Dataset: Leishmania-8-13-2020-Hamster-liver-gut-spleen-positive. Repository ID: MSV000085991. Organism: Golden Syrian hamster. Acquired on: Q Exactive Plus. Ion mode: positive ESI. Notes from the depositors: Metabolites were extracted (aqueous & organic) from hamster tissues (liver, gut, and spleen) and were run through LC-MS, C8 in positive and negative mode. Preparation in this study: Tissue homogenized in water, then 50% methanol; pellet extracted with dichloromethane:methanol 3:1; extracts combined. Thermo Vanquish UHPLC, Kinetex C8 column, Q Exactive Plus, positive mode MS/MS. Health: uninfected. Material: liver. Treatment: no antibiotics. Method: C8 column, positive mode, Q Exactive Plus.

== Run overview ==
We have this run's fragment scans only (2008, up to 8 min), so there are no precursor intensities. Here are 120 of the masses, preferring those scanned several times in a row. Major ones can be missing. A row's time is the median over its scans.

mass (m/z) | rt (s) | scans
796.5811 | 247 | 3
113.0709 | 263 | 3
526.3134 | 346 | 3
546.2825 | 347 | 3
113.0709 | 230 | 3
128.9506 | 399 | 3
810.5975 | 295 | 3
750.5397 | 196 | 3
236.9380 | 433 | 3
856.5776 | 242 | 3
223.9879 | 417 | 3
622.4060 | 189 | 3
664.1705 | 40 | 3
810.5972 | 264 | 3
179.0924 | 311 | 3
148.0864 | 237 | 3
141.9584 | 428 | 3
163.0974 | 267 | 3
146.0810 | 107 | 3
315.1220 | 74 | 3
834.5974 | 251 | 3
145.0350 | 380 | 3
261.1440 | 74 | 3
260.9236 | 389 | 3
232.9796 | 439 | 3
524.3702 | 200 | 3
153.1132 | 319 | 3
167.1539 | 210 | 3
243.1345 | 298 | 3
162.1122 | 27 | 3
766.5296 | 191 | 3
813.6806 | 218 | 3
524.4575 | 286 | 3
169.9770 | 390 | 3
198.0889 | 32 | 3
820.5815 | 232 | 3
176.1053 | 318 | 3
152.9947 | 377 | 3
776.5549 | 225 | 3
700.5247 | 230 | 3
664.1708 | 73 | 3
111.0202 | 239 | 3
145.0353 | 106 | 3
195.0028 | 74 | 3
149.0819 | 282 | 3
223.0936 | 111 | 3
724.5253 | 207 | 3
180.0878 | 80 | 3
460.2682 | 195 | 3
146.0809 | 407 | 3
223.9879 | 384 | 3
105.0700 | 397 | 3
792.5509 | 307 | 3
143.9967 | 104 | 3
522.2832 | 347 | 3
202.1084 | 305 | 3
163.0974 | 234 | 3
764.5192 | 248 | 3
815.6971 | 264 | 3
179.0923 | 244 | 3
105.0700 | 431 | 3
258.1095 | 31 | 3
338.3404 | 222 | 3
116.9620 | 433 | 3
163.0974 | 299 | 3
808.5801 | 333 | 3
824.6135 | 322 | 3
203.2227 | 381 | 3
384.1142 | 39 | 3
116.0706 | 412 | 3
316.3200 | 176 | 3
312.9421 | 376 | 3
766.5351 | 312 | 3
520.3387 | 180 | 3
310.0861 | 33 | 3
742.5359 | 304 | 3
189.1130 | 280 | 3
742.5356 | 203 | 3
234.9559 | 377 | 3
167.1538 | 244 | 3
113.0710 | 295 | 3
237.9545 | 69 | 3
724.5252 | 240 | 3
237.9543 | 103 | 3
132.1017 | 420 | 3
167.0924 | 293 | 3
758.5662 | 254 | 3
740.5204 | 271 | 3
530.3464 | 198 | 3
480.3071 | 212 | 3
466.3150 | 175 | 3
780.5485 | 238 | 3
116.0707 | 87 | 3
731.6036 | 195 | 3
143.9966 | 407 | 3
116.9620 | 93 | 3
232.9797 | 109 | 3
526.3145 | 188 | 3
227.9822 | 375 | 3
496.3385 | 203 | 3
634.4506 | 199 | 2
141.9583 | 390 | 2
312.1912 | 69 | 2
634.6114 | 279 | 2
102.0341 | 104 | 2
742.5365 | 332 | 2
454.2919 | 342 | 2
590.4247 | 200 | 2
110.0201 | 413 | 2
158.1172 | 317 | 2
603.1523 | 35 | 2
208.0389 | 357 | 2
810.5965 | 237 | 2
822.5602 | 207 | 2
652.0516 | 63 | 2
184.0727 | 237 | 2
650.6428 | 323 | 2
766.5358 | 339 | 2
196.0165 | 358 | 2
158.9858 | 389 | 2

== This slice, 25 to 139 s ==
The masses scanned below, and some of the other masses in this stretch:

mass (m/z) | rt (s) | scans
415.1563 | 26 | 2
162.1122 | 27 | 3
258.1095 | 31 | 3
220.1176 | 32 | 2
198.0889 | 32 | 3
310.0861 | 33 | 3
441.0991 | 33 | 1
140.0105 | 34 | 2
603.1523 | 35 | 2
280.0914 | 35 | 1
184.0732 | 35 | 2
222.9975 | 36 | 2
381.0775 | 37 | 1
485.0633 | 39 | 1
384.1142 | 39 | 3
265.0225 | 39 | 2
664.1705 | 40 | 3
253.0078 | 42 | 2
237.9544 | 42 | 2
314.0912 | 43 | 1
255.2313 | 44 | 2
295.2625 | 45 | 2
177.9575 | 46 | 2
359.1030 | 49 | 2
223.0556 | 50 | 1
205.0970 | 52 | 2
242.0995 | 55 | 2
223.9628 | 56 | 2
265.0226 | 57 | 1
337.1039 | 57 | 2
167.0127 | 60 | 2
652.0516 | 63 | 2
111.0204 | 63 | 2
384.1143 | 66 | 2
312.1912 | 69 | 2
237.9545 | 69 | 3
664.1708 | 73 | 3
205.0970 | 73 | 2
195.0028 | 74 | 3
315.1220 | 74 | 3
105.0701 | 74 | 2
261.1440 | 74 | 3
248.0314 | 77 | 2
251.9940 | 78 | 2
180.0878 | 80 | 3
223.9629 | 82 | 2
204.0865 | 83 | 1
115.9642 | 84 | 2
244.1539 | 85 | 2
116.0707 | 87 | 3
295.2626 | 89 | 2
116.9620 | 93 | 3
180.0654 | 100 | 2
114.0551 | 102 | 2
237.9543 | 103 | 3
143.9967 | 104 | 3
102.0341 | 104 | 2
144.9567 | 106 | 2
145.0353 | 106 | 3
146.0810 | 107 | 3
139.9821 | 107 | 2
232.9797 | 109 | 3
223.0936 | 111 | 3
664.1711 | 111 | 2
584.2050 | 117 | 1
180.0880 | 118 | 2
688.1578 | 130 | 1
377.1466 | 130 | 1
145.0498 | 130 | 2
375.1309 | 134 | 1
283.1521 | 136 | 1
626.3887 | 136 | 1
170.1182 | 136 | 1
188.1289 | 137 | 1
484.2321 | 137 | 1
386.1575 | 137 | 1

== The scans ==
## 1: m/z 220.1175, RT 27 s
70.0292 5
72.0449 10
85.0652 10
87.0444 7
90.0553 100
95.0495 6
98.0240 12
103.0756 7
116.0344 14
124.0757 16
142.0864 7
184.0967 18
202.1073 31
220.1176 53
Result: Neutral formula C9H17NO5 ([M+H]+); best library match pantothenic acid, SMILES CC(C)(CO)C(O)C(=O)NCCC(=O)O. Isomers are not excluded. Compound class: Organic oxygen compounds > Organooxygen compounds.
Assigned peaks: 70.0292 = C3H4NO+ | 72.0449 = C3H6NO+ | 85.0652 = C5H9O+ | 90.0553 = C3H8NO2+ | 95.0495 = C6H7O+ | 98.0240 = C4H4NO2+ | 103.0756 = C5H11O2+ (*C(O)C(C)(C)CO) | 116.0344 = C4H6NO3+ (*C(=O)NCCC(=O)O) | 124.0757 = C7H10NO+ | 142.0864 = C7H12NO2+ loss of C2H6O3 | 184.0967 = C9H14NO3+ loss of 2 H2O | 202.1073 = C9H16NO4+ loss of H2O | 220.1176 = C9H18NO5+ precursor

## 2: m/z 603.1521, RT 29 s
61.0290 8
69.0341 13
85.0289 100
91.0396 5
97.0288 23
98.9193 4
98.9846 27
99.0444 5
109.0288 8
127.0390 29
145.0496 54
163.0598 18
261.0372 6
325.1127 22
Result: Fragments with one fitting formula: 109.0288 C6H5O2+, 97.0288 C5H5O2+, 91.0396 C3H7O3+, 85.0289 C4H5O2+, 69.0341 C4H5O+, 61.0290 C2H5O2+. Candidate ion formulas, none certain: C23H32NaO17+, score 0.21. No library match.

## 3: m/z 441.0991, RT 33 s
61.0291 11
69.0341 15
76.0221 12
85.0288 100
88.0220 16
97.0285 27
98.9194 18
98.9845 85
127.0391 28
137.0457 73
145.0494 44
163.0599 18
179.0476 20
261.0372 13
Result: Precursor loses C6H12O6 to 261.0372. Fragments with one fitting formula: 85.0288 C4H5O2+, 69.0341 C4H5O+, 61.0291 C2H5O2+. No formula scored well. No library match.

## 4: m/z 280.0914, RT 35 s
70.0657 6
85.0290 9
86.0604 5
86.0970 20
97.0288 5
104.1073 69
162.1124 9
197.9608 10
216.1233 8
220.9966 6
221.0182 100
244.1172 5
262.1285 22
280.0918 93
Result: Tentatively Glycero-3-phosphocholine, C[N+](C)(C)CCOP(=O)([O-])OCC(O)CO (C8H20NO6P, [M+Na]+). Estimated probability 0.65. Likely class: Glycerophospholipids.
Assigned peaks: 70.0657 = C4H8N+ | 85.0290 = C4H5O2+ | 86.0604 = C4H8NO+ | 86.0970 = C5H12N+ | 97.0288 = C5H5O2+ | 104.1073 = C5H14NO+ | 162.1124 = C7H16NO3+ | 221.0182 = C5H11NaO6P+ loss of C3H9N | 280.0918 = C8H20NNaO6P+ precursor
Ranked candidates for C8H20NO6P [M+Na]+: 65% Glycero-3-phosphocholine, C[N+](C)(C)CCOP(=O)([O-])OCC(O)CO | 8% beta-glycerylphosphocholine, C[N+](C)(C)CCOP(=O)([O-])OC(CO)CO | 27% not listed

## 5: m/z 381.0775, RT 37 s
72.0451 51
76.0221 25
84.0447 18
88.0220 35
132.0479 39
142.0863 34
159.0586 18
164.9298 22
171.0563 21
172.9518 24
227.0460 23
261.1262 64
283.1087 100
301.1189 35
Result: Fragments with one fitting formula: 84.0447 C4H6NO+, 72.0451 C3H6NO+. Possible markers: 84.0447 (glutamate or glutamine fragment). Candidate ion formulas, none certain: C13H21N2O7S2+, score 0.21. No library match.

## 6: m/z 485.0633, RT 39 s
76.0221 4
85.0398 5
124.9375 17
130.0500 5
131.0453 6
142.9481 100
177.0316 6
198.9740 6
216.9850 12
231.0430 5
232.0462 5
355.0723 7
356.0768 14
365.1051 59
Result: Fragments with one fitting formula: 130.0500 C5H8NO3+, 85.0398 C3H5N2O+. No formula scored well. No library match.

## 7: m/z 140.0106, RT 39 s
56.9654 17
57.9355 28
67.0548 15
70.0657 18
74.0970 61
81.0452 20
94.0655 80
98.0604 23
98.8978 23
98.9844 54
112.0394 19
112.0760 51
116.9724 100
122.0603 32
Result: Ion formula probably C4H7KNO2+. This ion alone may not settle the call. Some main peaks are unassigned, so the spectrum may be mixed.

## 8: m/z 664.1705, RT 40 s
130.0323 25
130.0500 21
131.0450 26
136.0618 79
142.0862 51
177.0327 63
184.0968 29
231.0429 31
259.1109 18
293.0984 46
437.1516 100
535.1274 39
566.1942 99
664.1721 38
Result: Fragments with one fitting formula: 130.0500 C5H8NO3+. No formula scored well. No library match.

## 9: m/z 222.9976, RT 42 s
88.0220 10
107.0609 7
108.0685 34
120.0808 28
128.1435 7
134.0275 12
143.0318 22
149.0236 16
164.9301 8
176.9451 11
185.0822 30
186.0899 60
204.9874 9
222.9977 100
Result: Precursor loses H2O to 204.9874, HPO3 to 143.0318. No formula scored well. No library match.

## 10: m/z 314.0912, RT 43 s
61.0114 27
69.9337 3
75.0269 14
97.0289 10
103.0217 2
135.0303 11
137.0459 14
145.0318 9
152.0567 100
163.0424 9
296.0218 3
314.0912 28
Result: Tentatively CSCC1OC(n2cnc3c(=O)[nH]c(N)nc32)C(O)C1O (C11H15N5O4S, [M+H]+). Estimated probability 0.51. Likely class: 5'-deoxyribonucleosides.
Assigned peaks: 61.0114 = C2H5S+ | 75.0269 = C3H7S+ | 97.0289 = C5H5O2+ | 135.0303 = C5H3N4O+ | 137.0459 = C5H5N4O+ | 145.0318 = C6H9O2S+ | 152.0567 = C5H6N5O+ | 163.0424 = C6H11O3S+ | 314.0912 = C11H16N5O4S+ precursor
Ranked candidates for C11H15N5O4S [M+H]+: 51% CSCC1OC(n2cnc3c(=O)[nH]c(N)nc32)C(O)C1O | 4% CSCC1OC(n2c(=O)[nH]c3c(N)ncnc32)C(O)C1O | 45% not listed

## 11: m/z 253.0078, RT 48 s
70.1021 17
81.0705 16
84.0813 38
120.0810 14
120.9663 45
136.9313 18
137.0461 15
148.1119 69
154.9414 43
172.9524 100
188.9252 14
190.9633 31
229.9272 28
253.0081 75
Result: Precursor loses C5H8O4 to 120.9663. No formula scored well. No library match.

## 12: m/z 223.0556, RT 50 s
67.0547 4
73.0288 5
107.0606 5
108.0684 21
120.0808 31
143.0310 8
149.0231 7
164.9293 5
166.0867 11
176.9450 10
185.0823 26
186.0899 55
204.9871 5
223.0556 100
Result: Fragments with one fitting formula: 120.0808 C8H10N+, 107.0606 C6H7N2+, 67.0547 C5H7+. Possible markers: 120.0808 (phenylalanine immonium). No formula scored well. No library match.

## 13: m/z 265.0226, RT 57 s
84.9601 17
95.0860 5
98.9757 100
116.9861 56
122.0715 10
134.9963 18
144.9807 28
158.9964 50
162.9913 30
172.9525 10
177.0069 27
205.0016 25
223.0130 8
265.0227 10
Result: Likely calcium adduct ion: CaC7H13O8+. Estimated probability 0.92.

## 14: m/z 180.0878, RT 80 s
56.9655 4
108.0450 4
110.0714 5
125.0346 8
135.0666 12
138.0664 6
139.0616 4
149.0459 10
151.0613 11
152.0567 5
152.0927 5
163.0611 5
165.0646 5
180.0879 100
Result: Composition C7H10N5O+; not identified further. Estimated probability 0.99.
Assigned peaks: 110.0714 = C5H8N3+ loss of C2H2N2O | 135.0666 = C6H7N4+ loss of CH3NO | 138.0664 = C6H8N3O+ loss of CH2N2 | 139.0616 = C5H7N4O+ loss of C2H3N | 149.0459 = C6H5N4O+ loss of CH5N | 151.0613 = C6H7N4O+ loss of CH3N | 152.0567 = C5H6N5O+ loss of C2H4 | 152.0927 = C6H10N5+ loss of CO | 163.0611 = C7H7N4O+ loss of NH3 | 165.0646 = C6H7N5O+• | 180.0879 = C7H10N5O+ precursor

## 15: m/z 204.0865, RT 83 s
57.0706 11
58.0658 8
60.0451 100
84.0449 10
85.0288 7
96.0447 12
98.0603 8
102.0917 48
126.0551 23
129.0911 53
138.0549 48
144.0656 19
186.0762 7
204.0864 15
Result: Composition C8H14NO5+; not identified further. Estimated probability 0.93.
Assigned peaks: 57.0706 = C4H9+ | 58.0658 = C3H8N+ | 60.0451 = C2H6NO+ | 84.0449 = C4H6NO+ | 85.0288 = C4H5O2+ | 96.0447 = C5H6NO+ | 98.0603 = C5H8NO+ | 102.0917 = C5H12NO+ | 126.0551 = C6H8NO2+ loss of C2H6O3 | 129.0911 = C7H13O2+ loss of CHNO3 | 138.0549 = C7H8NO2+ | 144.0656 = C6H10NO3+ loss of C2H4O2 | 186.0762 = C8H12NO4+ loss of H2O | 204.0864 = C8H14NO5+ precursor

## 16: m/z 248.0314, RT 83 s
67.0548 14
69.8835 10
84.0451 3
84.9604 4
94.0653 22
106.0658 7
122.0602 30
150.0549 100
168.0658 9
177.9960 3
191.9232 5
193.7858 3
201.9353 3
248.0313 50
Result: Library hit: Pyridoxal 5'-phosphate; C8H10NO6P; [M+H]+; Cc1ncc(COP(=O)(O)O)c(C=O)c1O. Belongs to Organoheterocyclic compounds > Pyridines and derivatives.
Assigned peaks: 67.0548 = C5H7+ | 94.0653 = C6H8N+ | 106.0658 = C7H8N+ | 122.0602 = C7H8NO+ | 150.0549 = C8H8NO2+ (*Cc1cnc(C)c(O)c1C=O) | 168.0658 = C8H10NO3+ (*OCc1cnc(C)c(O)c1C=O) | 248.0313 = C8H11NO6P+ precursor

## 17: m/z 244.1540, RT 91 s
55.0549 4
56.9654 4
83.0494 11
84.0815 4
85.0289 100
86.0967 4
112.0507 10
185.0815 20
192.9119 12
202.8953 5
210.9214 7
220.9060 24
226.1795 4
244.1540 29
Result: Lipid: CAR 5:1 (C12H21NO4, [M+H]+). The chain is known only by its carbons and double bonds.
Assigned peaks: 55.0549 = C4H7+ | 83.0494 = C5H7O+ | 85.0289 = C4H5O2+ | 86.0967 = C5H12N+ | 185.0815 = C9H13O4+ loss of C3H9N | 244.1540 = C12H22NO4+ precursor

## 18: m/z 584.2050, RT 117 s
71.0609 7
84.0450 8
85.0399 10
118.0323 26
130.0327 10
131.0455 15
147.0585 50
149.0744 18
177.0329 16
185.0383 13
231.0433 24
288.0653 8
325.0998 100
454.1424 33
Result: Likely formula C21H37N5O10S2 ([M+H]+, ion C21H38N5O10S2+). Estimated probability 0.90.
Assigned peaks: 71.0609 = C3H7N2+ | 84.0450 = C4H6NO+ | 85.0399 = C3H5N2O+ | 118.0323 = C4H8NOS+ | 130.0327 = C5H8NOS+ | 131.0455 = C4H7N2O3+ | 147.0585 = C5H11N2OS+ | 149.0744 = C5H13N2OS+
Ranked candidates for C21H37N5O10S2 [M+H]+: 23% CC(C)(CO)C(O)C(=O)NCCC(=O)NCCSSCC(NC(=O)CCC(N)C(=O)O)C(=O)NCC(=O)O (in silico) | 77% not listed

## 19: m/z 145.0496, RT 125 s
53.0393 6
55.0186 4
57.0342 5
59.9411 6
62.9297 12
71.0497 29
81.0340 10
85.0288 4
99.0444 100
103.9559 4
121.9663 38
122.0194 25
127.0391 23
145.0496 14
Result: Composition C6H9O4+; not identified further. Estimated probability 0.99.
Assigned peaks: 53.0393 = C4H5+ loss of C2H4O4 | 55.0186 = C3H3O+ loss of C3H6O3 | 57.0342 = C3H5O+ loss of C3H4O3 | 71.0497 = C4H7O+ loss of C2H2O3 | 81.0340 = C5H5O+ loss of CH2O2 + H2O | 99.0444 = C5H7O2+ loss of CH2O2 | 127.0391 = C6H7O3+ loss of H2O | 145.0496 = C6H9O4+ precursor

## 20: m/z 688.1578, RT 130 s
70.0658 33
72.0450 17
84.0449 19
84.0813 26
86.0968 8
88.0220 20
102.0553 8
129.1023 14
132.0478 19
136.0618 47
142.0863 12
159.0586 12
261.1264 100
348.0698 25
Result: Best structure, with high confidence: 3'-Dephosphocoenzyme A, CC(C)(COP(=O)(O)OP(=O)(O)OCC1OC(n2cnc3c(N)ncnc32)C(O)C1O)C(O)C(=O)NCCC(=O)NCCS (C21H35N7O13P2S, [M+H]+). Estimated probability 0.99. Likely class: Purine nucleotides.
Assigned peaks: 70.0658 = C4H8N+ | 72.0450 = C3H6NO+ | 84.0449 = C4H6NO+ | 84.0813 = C5H10N+ | 86.0968 = C5H12N+ | 88.0220 = C3H6NS+ | 102.0553 = C4H8NO2+ | 129.1023 = C6H13N2O+ | 132.0478 = C5H10NOS+ (*CCC(=O)NCCS) | 136.0618 = C5H6N5+ protonated adenine | 159.0586 = C6H11N2OS+
Ranked candidates for C21H35N7O13P2S [M+H]+: 99% 3'-Dephosphocoenzyme A, CC(C)(COP(=O)(O)OP(=O)(O)OCC1OC(n2cnc3c(N)ncnc32)C(O)C1O)C(O)C(=O)NCCC(=O)NCCS | 1% not listed

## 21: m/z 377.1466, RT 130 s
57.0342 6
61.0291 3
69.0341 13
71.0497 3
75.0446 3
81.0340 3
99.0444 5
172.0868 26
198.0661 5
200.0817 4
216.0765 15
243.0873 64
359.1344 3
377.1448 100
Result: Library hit: Riboflavin; C17H20N4O6; [M+H]+; c1(=O)[nH]c(=O)nc2n(CC(O)C(O)C(O)CO)c3cc(C)c(C)cc3nc1-2. (Organoheterocyclic compounds > Pteridines and derivatives).
Assigned peaks: 57.0342 = C3H5O+ | 61.0291 = C2H5O2+ | 69.0341 = C4H5O+ | 71.0497 = C4H7O+ | 75.0446 = C3H7O2+ | 81.0340 = C5H5O+ | 99.0444 = C5H7O2+ | 172.0868 = C10H10N3+ | 198.0661 = C11H8N3O+ | 200.0817 = C11H10N3O+ | 216.0765 = C11H10N3O2+ | 359.1344 = C17H19N4O5+ loss of H2O | 377.1448 = C17H21N4O6+ precursor

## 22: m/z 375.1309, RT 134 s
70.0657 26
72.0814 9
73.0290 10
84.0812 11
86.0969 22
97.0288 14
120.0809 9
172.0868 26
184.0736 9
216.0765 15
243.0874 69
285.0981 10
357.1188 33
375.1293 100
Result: Likely formula C17H18N4O6 ([M+H]+, ion C17H19N4O6+). Estimated probability 0.94. Likely class: Pteridines and derivatives.
Assigned peaks: 70.0657 = C4H8N+ | 72.0814 = C4H10N+ | 73.0290 = C3H5O2+ | 84.0812 = C5H10N+ | 86.0969 = C5H12N+ | 97.0288 = C5H5O2+ | 120.0809 = C8H10N+ | 172.0868 = C10H10N3+ | 216.0765 = C11H10N3O2+ | 285.0981 = C14H13N4O3+ loss of C3H6O3 | 357.1188 = C17H17N4O5+ loss of H2O | 375.1293 = C17H19N4O6+ precursor

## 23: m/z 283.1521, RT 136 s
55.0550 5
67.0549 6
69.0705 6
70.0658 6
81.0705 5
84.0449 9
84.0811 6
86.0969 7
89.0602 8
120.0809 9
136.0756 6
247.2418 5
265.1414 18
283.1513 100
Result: Fragments with one fitting formula: 120.0809 C8H10N+, 89.0602 C4H9O2+, 86.0969 C5H12N+, 84.0811 C5H10N+, 84.0449 C4H6NO+, 81.0705 C6H9+, 70.0658 C4H8N+, 69.0705 C5H9+, 67.0549 C5H7+, 55.0550 C4H7+. Possible markers: 120.0809 (phenylalanine immonium), 89.0602 (polyethylene glycol unit), 84.0811 (lysine or pipecolate immonium). No formula scored well. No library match.

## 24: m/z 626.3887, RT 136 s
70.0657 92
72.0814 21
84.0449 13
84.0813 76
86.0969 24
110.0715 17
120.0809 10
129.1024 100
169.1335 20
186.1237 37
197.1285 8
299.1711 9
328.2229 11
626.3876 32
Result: Likely formula C29H51N7O8 ([M+H]+, ion C29H52N7O8+). Estimated probability 0.73.
Assigned peaks: 70.0657 = C4H8N+ | 72.0814 = C4H10N+ | 84.0449 = C4H6NO+ | 84.0813 = C5H10N+ | 86.0969 = C5H12N+ | 110.0715 = C5H8N3+ | 120.0809 = C8H10N+ | 129.1024 = C6H13N2O+ | 169.1335 = C9H17N2O+ | 186.1237 = C8H16N3O2+ | 197.1285 = C10H17N2O2+ | 328.2229 = C16H30N3O4+ | 626.3876 = C29H52N7O8+ precursor

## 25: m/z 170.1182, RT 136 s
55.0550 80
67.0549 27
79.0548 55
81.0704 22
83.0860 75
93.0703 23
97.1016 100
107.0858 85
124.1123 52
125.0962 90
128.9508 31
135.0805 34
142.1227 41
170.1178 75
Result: Composition C9H16NO2+; not identified further. Estimated probability 1.00.
Assigned peaks: 55.0550 = C4H7+ | 67.0549 = C5H7+ | 79.0548 = C6H7+ loss of C3H9NO2 | 81.0704 = C6H9+ loss of C3H7NO2 | 83.0860 = C6H11+ loss of C3H5NO2 | 93.0703 = C7H9+ loss of C2H7NO2 | 97.1016 = C7H13+ loss of C2H3NO2 | 107.0858 = C8H11+ loss of CH5NO2 | 124.1123 = C8H14N+ loss of CH2O2 | 125.0962 = C8H13O+ loss of CH3NO | 135.0805 = C9H11O+ loss of H2O + NH3 | 142.1227 = C8H16NO+ loss of CO | 170.1178 = C9H16NO2+ precursor

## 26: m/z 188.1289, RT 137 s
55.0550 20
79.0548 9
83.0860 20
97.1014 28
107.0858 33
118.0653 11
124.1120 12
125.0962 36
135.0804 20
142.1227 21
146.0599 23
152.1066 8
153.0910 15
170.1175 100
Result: Tentatively 9-amino-9-oxononanoic acid, NC(=O)CCCCCCCC(=O)O (C9H17NO3, [M+H]+). Estimated probability 0.51. Likely class: Fatty Acyls.
Assigned peaks: 55.0550 = C4H7+ | 79.0548 = C6H7+ | 83.0860 = C6H11+ | 97.1014 = C7H13+ loss of C2H5NO3 | 107.0858 = C8H11+ | 118.0653 = C8H8N+ | 124.1120 = C8H14N+ loss of CH2O2 + H2O | 125.0962 = C8H13O+ loss of CH5NO2 | 135.0804 = C9H11O+ loss of 2 H2O + NH3 | 142.1227 = C8H16NO+ loss of CH2O2 | 152.1066 = C9H14NO+ loss of 2 H2O | 153.0910 = C9H13O2+ loss of H2O + NH3 | 170.1175 = C9H16NO2+ loss of H2O
Ranked candidates for C9H17NO3 [M+H]+: 51% 9-amino-9-oxononanoic acid, NC(=O)CCCCCCCC(=O)O | 7% 8-amino-7-oxononanoic acid, CC(N)C(=O)CCCCCC(=O)O | 5% 8-amino-2-methyl-8-oxooctanoic acid, CC(CCCCCC(N)=O)C(=O)O | 37% not listed

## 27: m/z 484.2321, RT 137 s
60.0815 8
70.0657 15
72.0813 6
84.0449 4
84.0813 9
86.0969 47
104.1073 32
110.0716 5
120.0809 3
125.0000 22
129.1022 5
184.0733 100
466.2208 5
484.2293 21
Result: Tentatively the lipid PC 12:1;O2 (C20H38NO10P, [M+H]+). Estimated probability 0.91.
Assigned peaks: 60.0815 = C3H10N+ | 70.0657 = C4H8N+ | 72.0813 = C4H10N+ | 84.0813 = C5H10N+ | 86.0969 = C5H12N+ | 104.1073 = C5H14NO+ | 125.0000 = C2H6O4P+ | 184.0733 = C5H15NO4P+ | 466.2208 = C20H37NO9P+ loss of H2O | 484.2293 = C20H39NO10P+ precursor

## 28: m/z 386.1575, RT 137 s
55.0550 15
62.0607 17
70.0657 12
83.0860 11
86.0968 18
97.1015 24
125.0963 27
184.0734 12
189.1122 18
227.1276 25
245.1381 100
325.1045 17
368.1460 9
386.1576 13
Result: Ion formula probably C14H29NO9P+. Estimated probability 0.67.
Assigned peaks: 55.0550 = C4H7+ | 62.0607 = C2H8NO+ | 70.0657 = C4H8N+ | 83.0860 = C6H11+ | 86.0968 = C5H12N+ | 97.1015 = C7H13+ | 125.0963 = C8H13O+ | 184.0734 = C5H15NO4P+ | 189.1122 = C9H17O4+ | 227.1276 = C12H19O4+ | 245.1381 = C12H21O5+ | 325.1045 = C12H22O8P+ loss of C2H7NO | 368.1460 = C14H27NO8P+ loss of H2O | 386.1576 = C14H29NO9P+ precursor

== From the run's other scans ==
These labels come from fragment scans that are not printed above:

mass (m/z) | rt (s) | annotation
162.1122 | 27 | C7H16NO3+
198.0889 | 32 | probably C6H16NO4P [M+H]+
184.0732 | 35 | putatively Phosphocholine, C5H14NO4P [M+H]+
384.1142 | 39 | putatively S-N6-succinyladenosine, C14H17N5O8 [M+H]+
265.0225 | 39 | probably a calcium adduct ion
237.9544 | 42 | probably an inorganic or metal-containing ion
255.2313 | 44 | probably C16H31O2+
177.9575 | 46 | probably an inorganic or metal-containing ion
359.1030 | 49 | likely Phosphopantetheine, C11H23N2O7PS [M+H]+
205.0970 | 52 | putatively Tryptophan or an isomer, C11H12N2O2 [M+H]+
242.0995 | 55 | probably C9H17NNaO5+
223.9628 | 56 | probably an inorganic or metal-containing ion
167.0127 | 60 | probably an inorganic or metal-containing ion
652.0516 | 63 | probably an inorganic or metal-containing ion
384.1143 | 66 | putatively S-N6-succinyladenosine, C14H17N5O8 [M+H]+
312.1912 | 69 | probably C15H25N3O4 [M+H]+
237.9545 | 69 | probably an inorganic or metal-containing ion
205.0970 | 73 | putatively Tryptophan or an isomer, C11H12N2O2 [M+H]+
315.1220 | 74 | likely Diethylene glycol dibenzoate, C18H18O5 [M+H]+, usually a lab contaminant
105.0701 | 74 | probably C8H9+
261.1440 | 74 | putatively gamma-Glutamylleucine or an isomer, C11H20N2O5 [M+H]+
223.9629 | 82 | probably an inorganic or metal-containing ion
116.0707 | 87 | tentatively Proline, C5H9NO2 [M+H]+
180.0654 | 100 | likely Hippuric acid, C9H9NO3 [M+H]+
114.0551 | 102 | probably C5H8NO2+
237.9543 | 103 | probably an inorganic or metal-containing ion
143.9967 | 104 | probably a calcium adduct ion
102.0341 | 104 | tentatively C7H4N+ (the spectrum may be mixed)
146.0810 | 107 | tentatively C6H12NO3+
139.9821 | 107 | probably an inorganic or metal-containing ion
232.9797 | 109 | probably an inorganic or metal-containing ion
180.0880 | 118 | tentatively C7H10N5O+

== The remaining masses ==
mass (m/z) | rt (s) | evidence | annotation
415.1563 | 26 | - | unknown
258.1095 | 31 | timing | probably [M+H]+ of the molecule that gives 280.0914 (tentatively Glycero-3-phosphocholine)
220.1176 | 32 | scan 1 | putatively pantothenic acid, C9H17NO5 [M+H]+
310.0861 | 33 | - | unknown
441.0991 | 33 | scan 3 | unknown
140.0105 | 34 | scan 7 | tentatively C4H7KNO2+ (the spectrum may be mixed)
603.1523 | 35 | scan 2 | unknown
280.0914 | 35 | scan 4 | tentatively Glycero-3-phosphocholine, C8H20NO6P [M+Na]+
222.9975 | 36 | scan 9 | unknown
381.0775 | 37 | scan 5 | unknown
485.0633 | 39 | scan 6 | unknown
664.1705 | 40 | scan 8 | unknown
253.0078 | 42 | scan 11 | unknown
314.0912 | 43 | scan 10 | tentatively CSCC1OC(n2cnc3c(=O)[nH]c(N)nc32)C(O)C1O, C11H15N5O4S [M+H]+
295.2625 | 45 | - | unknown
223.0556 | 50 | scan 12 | unknown
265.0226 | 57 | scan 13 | probably a calcium adduct ion
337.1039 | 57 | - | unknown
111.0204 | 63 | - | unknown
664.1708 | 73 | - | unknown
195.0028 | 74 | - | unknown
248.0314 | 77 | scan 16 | putatively Pyridoxal 5'-phosphate, C8H10NO6P [M+H]+
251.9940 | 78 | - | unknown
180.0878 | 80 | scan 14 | C7H10N5O+
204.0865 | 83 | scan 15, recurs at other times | C8H14NO5+ (perhaps background, or a peak's tail)
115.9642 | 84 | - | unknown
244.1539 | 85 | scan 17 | CAR 5:1, C12H21NO4 [M+H]+
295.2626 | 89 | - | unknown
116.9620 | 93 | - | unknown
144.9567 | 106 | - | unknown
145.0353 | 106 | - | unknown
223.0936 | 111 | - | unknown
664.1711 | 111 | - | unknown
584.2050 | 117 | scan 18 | probably C21H37N5O10S2 [M+H]+
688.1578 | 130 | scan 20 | 3'-Dephosphocoenzyme A, C21H35N7O13P2S [M+H]+
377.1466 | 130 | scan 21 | putatively Riboflavin, C17H20N4O6 [M+H]+
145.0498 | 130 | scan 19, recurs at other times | C6H9O4+ (perhaps background, or a peak's tail)
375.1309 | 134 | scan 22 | probably C17H18N4O6 [M+H]+
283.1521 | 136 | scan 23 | unknown
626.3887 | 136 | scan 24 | probably C29H51N7O8 [M+H]+
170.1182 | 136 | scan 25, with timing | probably [M+H-H2O]+ of the molecule that gives 188.1289 (tentatively 9-amino-9-oxononanoic acid)
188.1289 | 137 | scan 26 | tentatively 9-amino-9-oxononanoic acid, C9H17NO3 [M+H]+
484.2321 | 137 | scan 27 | tentatively PC 12:1;O2, C20H38NO10P [M+H]+
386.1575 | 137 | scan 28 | tentatively C14H29NO9P+

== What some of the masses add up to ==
- At 35 s, 2 masses probably come from one molecule, tentatively Glycero-3-phosphocholine (C8H20NO6P): 280.0914 [M+Na]+ and 258.1095 [M+H]+.
- At 137 s, 2 masses probably come from one molecule, tentatively 9-amino-9-oxononanoic acid (C9H17NO3): 188.1289 [M+H]+ and 170.1182 [M+H-H2O]+.